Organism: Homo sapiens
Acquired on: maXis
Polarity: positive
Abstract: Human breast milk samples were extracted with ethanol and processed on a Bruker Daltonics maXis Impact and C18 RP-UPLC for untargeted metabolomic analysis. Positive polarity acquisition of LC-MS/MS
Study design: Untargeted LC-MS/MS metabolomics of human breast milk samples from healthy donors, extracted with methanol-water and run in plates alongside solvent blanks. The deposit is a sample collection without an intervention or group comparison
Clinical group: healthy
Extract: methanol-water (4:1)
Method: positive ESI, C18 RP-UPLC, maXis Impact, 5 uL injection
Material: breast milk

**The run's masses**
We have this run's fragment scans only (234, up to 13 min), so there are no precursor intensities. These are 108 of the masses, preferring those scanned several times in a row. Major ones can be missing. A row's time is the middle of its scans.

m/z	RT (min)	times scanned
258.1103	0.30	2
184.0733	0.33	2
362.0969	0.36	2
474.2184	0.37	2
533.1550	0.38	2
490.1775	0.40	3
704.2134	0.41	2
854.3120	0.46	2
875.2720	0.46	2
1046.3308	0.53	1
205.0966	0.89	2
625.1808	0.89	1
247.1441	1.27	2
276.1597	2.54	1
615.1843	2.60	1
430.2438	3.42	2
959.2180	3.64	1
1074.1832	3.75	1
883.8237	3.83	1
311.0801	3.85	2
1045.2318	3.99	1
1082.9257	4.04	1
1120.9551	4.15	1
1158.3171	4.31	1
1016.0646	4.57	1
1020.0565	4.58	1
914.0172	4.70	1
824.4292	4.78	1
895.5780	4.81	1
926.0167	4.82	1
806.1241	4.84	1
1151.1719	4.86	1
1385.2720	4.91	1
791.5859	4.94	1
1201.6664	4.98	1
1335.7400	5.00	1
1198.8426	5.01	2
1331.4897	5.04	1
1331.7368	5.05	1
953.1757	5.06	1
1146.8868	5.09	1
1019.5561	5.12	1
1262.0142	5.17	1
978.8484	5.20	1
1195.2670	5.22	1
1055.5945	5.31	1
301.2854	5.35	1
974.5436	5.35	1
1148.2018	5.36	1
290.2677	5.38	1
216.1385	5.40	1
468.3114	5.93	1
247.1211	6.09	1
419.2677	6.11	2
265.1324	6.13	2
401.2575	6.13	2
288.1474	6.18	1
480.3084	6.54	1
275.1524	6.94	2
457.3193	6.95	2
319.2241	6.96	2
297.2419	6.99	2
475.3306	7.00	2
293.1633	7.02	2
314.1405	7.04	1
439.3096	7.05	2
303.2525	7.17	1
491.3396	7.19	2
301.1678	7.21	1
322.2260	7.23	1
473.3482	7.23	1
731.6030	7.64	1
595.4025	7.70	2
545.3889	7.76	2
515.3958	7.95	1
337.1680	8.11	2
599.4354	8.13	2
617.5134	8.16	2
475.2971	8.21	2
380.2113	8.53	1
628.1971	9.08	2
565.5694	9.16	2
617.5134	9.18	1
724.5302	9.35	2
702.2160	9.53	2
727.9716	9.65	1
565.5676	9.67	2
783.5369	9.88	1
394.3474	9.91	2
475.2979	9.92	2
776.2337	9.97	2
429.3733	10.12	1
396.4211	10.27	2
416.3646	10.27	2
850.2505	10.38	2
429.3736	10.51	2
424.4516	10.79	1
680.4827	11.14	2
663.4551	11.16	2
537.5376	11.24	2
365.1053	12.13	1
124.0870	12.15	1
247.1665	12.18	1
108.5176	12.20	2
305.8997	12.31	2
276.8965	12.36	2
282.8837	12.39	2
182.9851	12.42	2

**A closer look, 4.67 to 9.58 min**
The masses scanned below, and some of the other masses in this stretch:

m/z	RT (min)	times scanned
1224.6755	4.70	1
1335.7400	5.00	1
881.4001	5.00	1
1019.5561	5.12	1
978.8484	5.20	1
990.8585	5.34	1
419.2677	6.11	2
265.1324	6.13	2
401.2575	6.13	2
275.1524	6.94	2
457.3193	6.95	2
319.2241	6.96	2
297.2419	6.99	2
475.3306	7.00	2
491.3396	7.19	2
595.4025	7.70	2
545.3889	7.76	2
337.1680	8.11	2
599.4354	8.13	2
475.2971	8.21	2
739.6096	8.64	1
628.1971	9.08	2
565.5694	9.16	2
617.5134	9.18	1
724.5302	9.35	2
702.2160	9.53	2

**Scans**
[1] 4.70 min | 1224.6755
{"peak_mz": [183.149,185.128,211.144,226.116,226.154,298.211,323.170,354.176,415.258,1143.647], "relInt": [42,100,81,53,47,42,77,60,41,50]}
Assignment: No confident formula. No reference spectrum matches.

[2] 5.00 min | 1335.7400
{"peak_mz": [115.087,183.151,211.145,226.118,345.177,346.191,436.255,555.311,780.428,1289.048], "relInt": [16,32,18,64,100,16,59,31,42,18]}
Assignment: Small ions: 115.087 C5H11N2O+. No confident formula. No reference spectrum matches.

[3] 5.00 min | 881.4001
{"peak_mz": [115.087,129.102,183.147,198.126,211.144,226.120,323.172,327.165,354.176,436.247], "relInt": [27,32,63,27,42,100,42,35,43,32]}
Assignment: Small ions: 115.087 C5H11N2O+. No confident formula. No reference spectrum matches.

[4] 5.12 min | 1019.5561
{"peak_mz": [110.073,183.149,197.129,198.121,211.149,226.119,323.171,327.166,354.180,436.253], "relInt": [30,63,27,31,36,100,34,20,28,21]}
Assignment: No confident formula. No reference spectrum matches.

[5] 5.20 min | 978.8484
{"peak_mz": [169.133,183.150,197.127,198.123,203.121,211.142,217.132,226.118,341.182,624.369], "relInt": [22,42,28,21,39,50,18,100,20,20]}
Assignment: Tentative composition C63H112NO6+.

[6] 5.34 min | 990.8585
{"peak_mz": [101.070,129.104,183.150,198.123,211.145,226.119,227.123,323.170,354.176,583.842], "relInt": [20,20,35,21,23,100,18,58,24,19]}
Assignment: Small ions: 101.070 C4H9N2O+. No confident formula. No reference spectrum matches.

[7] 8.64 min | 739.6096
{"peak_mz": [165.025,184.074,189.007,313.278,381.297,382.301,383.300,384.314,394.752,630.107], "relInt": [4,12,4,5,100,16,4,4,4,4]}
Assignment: Composition C42H84NaO8+; not identified further. This scan alone may not settle the call.
Annotated peaks:
  381.297 C21H42NaO4+

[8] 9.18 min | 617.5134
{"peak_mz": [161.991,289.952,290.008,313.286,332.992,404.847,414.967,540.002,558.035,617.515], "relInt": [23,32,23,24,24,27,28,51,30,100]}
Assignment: Tentative composition C39H69O5+. This scan alone may not settle the call. Some main peaks are unassigned, so the spectrum may be mixed.

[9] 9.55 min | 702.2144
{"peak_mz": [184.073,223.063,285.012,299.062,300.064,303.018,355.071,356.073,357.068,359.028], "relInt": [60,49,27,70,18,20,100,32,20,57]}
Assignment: Likely siloxane background ion.

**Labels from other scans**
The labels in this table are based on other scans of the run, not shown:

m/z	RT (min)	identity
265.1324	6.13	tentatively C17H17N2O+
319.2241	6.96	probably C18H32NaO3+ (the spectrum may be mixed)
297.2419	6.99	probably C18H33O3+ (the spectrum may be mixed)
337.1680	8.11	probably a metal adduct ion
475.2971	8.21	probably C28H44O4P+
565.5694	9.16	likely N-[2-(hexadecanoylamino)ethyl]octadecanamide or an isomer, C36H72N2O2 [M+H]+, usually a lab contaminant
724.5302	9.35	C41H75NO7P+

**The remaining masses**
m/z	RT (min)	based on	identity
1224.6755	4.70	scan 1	unlabelled
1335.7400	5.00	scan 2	unlabelled
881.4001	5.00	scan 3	unlabelled
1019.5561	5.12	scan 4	unlabelled
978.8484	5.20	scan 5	tentatively C63H112NO6+
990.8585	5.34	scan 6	unlabelled
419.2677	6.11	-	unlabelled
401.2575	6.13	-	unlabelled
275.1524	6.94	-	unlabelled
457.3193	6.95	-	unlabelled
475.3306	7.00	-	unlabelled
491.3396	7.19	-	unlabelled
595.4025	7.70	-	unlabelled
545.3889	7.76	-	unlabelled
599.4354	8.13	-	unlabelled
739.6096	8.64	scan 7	probably C42H84NaO8+
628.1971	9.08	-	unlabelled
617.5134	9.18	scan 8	tentatively C39H69O5+ (the spectrum may be mixed)
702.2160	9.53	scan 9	probably a siloxane background ion